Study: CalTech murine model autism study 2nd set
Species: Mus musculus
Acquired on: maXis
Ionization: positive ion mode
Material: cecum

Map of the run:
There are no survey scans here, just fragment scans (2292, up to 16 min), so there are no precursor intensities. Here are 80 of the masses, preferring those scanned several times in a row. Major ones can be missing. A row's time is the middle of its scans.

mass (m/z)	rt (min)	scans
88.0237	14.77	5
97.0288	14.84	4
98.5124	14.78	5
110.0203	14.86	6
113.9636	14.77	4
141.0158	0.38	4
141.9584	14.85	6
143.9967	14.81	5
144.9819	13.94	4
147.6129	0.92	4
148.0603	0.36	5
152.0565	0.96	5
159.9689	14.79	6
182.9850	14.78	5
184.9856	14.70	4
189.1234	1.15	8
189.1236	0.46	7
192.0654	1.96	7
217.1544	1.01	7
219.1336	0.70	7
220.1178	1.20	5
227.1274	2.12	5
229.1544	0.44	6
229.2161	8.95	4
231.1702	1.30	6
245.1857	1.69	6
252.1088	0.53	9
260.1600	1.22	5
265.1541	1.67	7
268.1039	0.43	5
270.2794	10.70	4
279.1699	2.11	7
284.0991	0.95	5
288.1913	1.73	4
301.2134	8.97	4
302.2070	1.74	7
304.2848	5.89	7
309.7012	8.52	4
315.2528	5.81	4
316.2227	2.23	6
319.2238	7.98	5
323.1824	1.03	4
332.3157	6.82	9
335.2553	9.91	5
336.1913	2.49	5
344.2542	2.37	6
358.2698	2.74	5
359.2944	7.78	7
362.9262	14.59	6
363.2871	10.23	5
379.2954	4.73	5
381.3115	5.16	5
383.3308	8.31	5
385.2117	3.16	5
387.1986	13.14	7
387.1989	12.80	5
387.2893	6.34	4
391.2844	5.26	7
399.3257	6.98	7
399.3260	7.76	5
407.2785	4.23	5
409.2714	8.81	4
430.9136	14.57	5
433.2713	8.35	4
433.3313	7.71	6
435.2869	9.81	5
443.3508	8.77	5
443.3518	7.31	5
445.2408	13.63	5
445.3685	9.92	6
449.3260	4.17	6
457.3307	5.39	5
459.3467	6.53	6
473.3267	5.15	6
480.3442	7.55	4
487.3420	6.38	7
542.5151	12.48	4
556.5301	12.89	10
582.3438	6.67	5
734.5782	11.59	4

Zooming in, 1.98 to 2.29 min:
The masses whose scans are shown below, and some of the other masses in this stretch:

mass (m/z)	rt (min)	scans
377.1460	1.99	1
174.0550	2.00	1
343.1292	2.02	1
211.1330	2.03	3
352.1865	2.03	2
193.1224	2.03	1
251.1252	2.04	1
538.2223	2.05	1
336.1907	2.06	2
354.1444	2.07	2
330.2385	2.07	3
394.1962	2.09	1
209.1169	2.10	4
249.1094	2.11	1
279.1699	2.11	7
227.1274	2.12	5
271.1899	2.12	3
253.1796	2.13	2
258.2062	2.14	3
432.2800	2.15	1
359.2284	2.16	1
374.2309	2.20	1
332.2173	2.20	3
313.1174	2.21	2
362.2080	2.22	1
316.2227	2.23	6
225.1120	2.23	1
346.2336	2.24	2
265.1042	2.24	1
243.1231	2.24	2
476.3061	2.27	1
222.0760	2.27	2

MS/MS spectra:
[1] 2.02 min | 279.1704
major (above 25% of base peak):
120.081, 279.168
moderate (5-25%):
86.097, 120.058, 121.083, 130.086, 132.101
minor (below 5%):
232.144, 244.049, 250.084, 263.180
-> Likely formula C15H22N2O3 ([M+H]+, ion C15H23N2O3+). (p = 0.98). Class: Carboxylic acids and derivatives.
Peak formulas, by exact mass: 279.168: C15H23N2O3+ (precursor); 132.101: C6H14NO2+; 130.086: C6H12NO2+; 120.081: C8H10N+; 86.097: C5H12N+

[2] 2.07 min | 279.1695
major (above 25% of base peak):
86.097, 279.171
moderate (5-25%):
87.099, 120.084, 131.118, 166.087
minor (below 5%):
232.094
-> [M+H]+ of C15H22N2O3; a weak lead is H-Ile-Phe, CCC(C)C(N)C(=O)NC(Cc1ccccc1)C(=O)O or something close to it. (p = 0.69).
Peak formulas, by exact mass: 279.171: C15H23N2O3+ (precursor); 166.087: C9H12NO2+; 131.118: C6H15N2O+; 86.097: C5H12N+
Chance of each structure for C15H22N2O3 [M+H]+: H-Ile-Phe, CCC(C)C(N)C(=O)NC(Cc1ccccc1)C(=O)O 0.33; H-Leu-Phe-OH, CC(C)CC(N)C(=O)NC(Cc1ccccc1)C(=O)O 0.22; not listed 0.45

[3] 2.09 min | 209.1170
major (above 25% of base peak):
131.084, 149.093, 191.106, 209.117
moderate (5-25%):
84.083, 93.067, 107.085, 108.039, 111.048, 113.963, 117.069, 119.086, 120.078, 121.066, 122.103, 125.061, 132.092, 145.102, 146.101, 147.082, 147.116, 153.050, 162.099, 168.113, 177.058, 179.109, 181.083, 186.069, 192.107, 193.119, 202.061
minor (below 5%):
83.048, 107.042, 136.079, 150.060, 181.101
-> Likely formula C12H16O3 ([M+H]+, ion C12H17O3+).

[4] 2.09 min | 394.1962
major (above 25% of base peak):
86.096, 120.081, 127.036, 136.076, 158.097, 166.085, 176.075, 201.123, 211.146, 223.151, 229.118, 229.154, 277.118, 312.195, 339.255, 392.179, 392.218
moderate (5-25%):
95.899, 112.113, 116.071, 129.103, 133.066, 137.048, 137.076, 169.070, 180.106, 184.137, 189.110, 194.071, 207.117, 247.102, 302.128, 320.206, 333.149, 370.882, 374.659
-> Low-mass fragments fit 158.097 C11H12N+, 129.103 C6H13N2O+, 120.081 C8H10N+, 116.071 C5H10NO2+, 112.113 C7H14N+, 86.096 C5H12N+. No formula scored well. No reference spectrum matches.

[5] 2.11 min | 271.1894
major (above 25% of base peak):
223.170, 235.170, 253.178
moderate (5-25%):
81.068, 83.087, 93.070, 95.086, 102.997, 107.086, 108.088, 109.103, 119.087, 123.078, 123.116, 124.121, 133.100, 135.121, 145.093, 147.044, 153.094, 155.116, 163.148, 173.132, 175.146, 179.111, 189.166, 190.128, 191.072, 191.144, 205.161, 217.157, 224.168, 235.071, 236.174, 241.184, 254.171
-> Likely formula C15H26O4 ([M+H]+, ion C15H27O4+). (p = 0.79).
Peak formulas, by exact mass: 235.170: C15H23O2+ loss of 2 H2O; 223.170: C14H23O2+ loss of CH4O2; 217.157: C15H21O+ loss of 3 H2O; 191.144: C13H19O+; 173.132: C13H17+; 163.148: C12H19+; 133.100: C10H13+; 123.116: C9H15+; 107.086: C8H11+; 95.086: C7H11+; 93.070: C7H9+; 83.087: C6H11+

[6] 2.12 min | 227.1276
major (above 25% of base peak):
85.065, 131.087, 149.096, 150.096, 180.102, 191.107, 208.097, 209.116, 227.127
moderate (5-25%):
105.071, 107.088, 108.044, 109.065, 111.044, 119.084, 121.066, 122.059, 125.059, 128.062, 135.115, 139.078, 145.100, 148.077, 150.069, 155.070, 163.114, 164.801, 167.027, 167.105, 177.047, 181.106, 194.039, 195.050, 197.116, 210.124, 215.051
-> Likely formula C12H18O4 ([M+H]+, ion C12H19O4+). (p = 0.95).
Peak formulas, by exact mass: 227.127: C12H19O4+ (precursor); 210.124: C12H18O3+•; 209.116: C12H17O3+ loss of H2O; 197.116: C11H17O3+ loss of CH2O; 191.107: C12H15O2+ loss of 2 H2O; 155.070: C8H11O3+ loss of C4H8O; 149.096: C10H13O+ loss of C2H6O3; 131.087: C10H11+; 128.062: C10H8+•; 125.059: C7H9O2+; 121.066: C8H9O+; 119.084: C9H11+; 111.044: C6H7O2+; 109.065: C7H9O+; 105.071: C8H9+; 85.065: C5H9O+
Chance of each structure for C12H18O4 [M+H]+: 5-[2-(5-acetyloxolan-2-yl)ethyl]oxolan-2-one, CC(=O)C1CCC(CCC2CCC(=O)O2)O1 0.09; 12-hydroxyjasmonic acid, O=C(O)CC1CCC(=O)C1CC=CCCO 0.06; not listed 0.85

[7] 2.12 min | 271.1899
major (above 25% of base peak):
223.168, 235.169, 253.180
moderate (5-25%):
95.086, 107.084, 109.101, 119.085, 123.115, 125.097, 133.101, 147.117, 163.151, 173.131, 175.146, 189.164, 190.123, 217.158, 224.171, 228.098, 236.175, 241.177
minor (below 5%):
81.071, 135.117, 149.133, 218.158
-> Likely formula C15H26O4 ([M+H]+, ion C15H27O4+). (p = 0.81).
Peak formulas, by exact mass: 253.180: C15H25O3+ loss of H2O; 236.175: C15H24O2+•; 235.169: C15H23O2+ loss of 2 H2O; 223.168: C14H23O2+ loss of CH4O2; 217.158: C15H21O+ loss of 3 H2O; 189.164: C14H21+; 149.133: C11H17+; 147.117: C11H15+; 135.117: C10H15+; 133.101: C10H13+; 125.097: C8H13O+; 119.085: C9H11+; 109.101: C8H13+; 107.084: C8H11+; 95.086: C7H11+

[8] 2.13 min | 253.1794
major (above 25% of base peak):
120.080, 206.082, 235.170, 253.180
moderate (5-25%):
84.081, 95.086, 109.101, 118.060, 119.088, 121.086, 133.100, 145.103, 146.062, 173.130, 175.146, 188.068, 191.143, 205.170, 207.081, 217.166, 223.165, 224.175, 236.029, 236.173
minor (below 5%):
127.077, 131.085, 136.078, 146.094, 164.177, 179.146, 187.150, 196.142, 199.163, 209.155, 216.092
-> Elutes with scan 5, and together they fit one molecule, C15H26O4, as [M+H]+ there and [M+H-H2O]+ here. Going by this scan only: Low-mass fragments fit 109.101 C8H13+, 95.086 C7H11+. No formula scored well. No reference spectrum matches.

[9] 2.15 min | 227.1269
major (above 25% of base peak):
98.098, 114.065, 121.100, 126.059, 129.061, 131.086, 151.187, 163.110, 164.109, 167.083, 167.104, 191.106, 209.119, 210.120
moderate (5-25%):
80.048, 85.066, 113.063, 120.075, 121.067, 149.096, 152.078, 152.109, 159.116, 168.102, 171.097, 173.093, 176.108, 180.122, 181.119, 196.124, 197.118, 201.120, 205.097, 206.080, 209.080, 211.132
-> Best ion formula, uncertain: C12H19O4+.

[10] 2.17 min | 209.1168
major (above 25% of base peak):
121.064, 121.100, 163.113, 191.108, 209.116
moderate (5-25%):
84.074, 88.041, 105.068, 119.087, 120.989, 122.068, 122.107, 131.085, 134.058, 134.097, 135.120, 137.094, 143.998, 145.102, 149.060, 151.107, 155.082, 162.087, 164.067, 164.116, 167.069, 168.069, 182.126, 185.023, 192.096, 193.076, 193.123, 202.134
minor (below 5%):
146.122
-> Elutes with scan 6, and together they fit one molecule, C12H18O4, as [M+H]+ there and [M+H-H2O]+ here. That would make the ion C12H17O3+.
Peak formulas, by exact mass: 209.116: C12H17O3+ (precursor); 191.108: C12H15O2+ loss of H2O; 167.069: C9H11O3+ loss of C3H6; 163.113: C11H15O+ loss of CH2O2; 149.060: C9H9O2+ loss of C3H8O; 145.102: C11H13+ loss of CH2O2 + H2O; 131.085: C10H11+ loss of C2H6O3; 121.100: C9H13+ loss of C3H4O3; 121.064: C8H9O+ loss of C4H8O2

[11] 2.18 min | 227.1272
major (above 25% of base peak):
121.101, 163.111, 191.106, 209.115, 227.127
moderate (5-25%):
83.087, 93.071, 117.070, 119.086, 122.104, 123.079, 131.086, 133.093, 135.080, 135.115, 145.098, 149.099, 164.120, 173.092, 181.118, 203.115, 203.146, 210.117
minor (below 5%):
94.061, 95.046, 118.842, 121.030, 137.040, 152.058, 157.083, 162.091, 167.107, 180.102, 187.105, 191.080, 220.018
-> Likely formula C12H18O4 ([M+H]+, ion C12H19O4+). (p = 0.89).
Peak formulas, by exact mass: 227.127: C12H19O4+ (precursor); 191.106: C12H15O2+ loss of 2 H2O; 167.107: C10H15O2+ loss of C2H4O2; 164.120: C11H16O+•; 163.111: C11H15O+ loss of CH2O2 + H2O; 135.080: C9H11O+ loss of C3H8O3; 131.086: C10H11+; 121.101: C9H13+; 119.086: C9H11+; 117.070: C9H9+; 93.071: C7H9+; 83.087: C6H11+
Chance of each structure for C12H18O4 [M+H]+: O=C(O)CC1CCC2C(CC(=O)O)CCC12 0.12; 2-[3-(carboxymethyl)-2-bicyclo[2.2.2]octanyl]acetic acid, O=C(O)CC1C2CCC(CC2)C1CC(=O)O 0.06; not listed 0.82

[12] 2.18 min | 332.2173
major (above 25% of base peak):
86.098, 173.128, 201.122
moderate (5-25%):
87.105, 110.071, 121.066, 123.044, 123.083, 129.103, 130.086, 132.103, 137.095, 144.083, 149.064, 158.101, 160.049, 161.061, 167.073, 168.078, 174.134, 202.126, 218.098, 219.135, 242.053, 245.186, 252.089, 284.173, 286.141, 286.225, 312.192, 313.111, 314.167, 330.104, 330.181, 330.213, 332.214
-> Likely formula C15H29N3O5 ([M+H]+, ion C15H30N3O5+). This scan alone may not settle the call. (p = 0.74).
Peak formulas, by exact mass: 245.186: C12H25N2O3+ loss of C3H5NO2; 219.135: C9H19N2O4+; 201.122: C9H17N2O3+; 173.128: C8H17N2O2+; 167.073: C12H9N+•; 161.061: C10H9O2+; 132.103: C6H14NO2+; 130.086: C6H12NO2+; 129.103: C6H13N2O+; 123.044: C7H7O2+; 121.066: C8H9O+; 110.071: C5H8N3+; 86.098: C5H12N+
Chance of each structure for C15H29N3O5 [M+H]+: Ser-Leu-Leu, CC(C)CC(NC(=O)C(CC(C)C)NC(=O)C(N)CO)C(=O)O 0.15; Ser-Ile-Ile, CCC(C)C(NC(=O)C(NC(=O)C(N)CO)C(C)CC)C(=O)O 0.09; Ser-Ile-Leu, CCC(C)C(NC(=O)C(N)CO)C(=O)NC(CC(C)C)C(=O)O 0.08; Thr-Val-Leu, CC(C)CC(NC(=O)C(NC(=O)C(N)C(C)O)C(C)C)C(=O)O 0.05; Ser-Leu-Ile, CCC(C)C(NC(=O)C(CC(C)C)NC(=O)C(N)CO)C(=O)O 0.04; not listed 0.59

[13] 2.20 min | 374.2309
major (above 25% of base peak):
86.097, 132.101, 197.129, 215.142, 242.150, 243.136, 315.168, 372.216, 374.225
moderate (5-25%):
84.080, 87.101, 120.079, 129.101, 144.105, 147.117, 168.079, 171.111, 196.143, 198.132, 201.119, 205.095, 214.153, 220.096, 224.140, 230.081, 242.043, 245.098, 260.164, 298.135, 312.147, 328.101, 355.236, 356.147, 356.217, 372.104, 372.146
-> Low-mass fragments fit 147.117 C11H15+, 86.097 C5H12N+, 84.080 C5H10N+. No formula scored well. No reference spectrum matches.

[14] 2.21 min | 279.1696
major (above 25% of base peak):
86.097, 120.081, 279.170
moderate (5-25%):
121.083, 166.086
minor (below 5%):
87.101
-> [M+H]+ of C15H22N2O3; a weak lead is H-Leu-Phe-OH, CC(C)CC(N)C(=O)NC(Cc1ccccc1)C(=O)O or something close to it. (p = 0.52). Class: Carboxylic acids and derivatives.
Peak formulas, by exact mass: 279.170: C15H23N2O3+ (precursor); 166.086: C9H12NO2+; 120.081: C8H10N+; 86.097: C5H12N+

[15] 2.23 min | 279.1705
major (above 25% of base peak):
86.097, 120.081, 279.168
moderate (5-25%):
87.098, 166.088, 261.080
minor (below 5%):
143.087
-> Likely formula C15H22N2O3 ([M+H]+, ion C15H23N2O3+). This scan alone may not settle the call. (p = 0.82).
Peak formulas, by exact mass: 279.168: C15H23N2O3+ (precursor); 120.081: C8H10N+; 86.097: C5H12N+
Chance of each structure for C15H22N2O3 [M+H]+: tolycaine, CCN(CC)CC(=O)Nc1c(C)cccc1C(=O)OC 0.20; H-Leu-Phe-OH, CC(C)CC(N)C(=O)NC(Cc1ccccc1)C(=O)O 0.05; not listed 0.75

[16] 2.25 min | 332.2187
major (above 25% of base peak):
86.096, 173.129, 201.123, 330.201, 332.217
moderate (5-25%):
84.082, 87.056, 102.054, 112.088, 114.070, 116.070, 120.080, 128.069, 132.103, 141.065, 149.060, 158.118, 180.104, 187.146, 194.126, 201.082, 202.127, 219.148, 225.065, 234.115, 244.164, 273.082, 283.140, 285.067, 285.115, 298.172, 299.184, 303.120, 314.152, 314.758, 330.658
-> Likely formula C15H29N3O5 ([M+H]+, ion C15H30N3O5+). (p = 0.81).
Peak formulas, by exact mass: 332.217: C15H30N3O5+ (precursor); 299.184: C14H25N3O4+•; 244.164: C11H22N3O3+ loss of C4H8O2; 219.148: C13H19N2O+; 201.123: C9H17N2O3+; 187.146: C9H19N2O2+; 173.129: C8H17N2O2+; 158.118: C8H16NO2+; 149.060: C9H9O2+; 141.065: C6H9N2O2+; 132.103: C6H14NO2+; 120.080: C8H10N+; 116.070: C5H10NO2+; 112.088: C5H10N3+; 102.054: C4H8NO2+; 87.056: C3H7N2O+; 86.096: C5H12N+
Chance of each structure for C15H29N3O5 [M+H]+: Ser-Leu-Leu, CC(C)CC(NC(=O)C(CC(C)C)NC(=O)C(N)CO)C(=O)O 0.20; Ser-Ile-Ile, CCC(C)C(NC(=O)C(NC(=O)C(N)CO)C(C)CC)C(=O)O 0.12; Ser-Ile-Leu, CCC(C)C(NC(=O)C(N)CO)C(=O)NC(CC(C)C)C(=O)O 0.11; Thr-Val-Leu, CC(C)CC(NC(=O)C(NC(=O)C(N)C(C)O)C(C)C)C(=O)O 0.06; Ser-Leu-Ile, CCC(C)C(NC(=O)C(CC(C)C)NC(=O)C(N)CO)C(=O)O 0.05; not listed 0.46

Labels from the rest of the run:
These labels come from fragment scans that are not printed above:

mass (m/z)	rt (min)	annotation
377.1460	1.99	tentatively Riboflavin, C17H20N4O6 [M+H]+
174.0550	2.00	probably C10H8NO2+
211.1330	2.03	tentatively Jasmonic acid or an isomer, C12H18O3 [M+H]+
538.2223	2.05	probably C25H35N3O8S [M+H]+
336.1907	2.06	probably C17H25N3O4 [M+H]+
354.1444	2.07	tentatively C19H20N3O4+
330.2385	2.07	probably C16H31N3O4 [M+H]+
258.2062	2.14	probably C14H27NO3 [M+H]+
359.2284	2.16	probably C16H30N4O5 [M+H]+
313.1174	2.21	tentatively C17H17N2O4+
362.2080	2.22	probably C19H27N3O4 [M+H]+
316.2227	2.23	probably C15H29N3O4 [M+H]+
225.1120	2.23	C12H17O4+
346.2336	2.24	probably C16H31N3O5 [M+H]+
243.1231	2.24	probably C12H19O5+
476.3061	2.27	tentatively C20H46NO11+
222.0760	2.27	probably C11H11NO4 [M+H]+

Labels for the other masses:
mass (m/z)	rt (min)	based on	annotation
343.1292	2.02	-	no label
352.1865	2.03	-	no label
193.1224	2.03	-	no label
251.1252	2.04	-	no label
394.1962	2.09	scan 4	no label
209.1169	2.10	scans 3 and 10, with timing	probably [M+H-H2O]+ of the molecule that gives 227.1274 (C12H18O4)
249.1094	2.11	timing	probably [M+Na]+ of the molecule that gives 227.1274 (C12H18O4)
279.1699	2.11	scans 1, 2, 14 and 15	tentatively H-Ile-Phe or an isomer, C15H22N2O3 [M+H]+
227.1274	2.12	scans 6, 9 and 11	probably C12H18O4 [M+H]+
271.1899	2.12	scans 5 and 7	probably C15H26O4 [M+H]+
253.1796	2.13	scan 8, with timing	probably [M+H-H2O]+ of the molecule that gives 271.1899 (C15H26O4)
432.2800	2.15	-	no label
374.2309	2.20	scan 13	no label
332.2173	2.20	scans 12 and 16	probably C15H29N3O5 [M+H]+
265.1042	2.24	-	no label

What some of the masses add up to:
- At 2.12 min, 3 masses probably come from one molecule, C12H18O4: 227.1274 [M+H]+, 249.1094 [M+Na]+ and 209.1169 [M+H-H2O]+.
- At 2.12 min, 2 masses probably come from one molecule, C15H26O4: 271.1899 [M+H]+ and 253.1796 [M+H-H2O]+.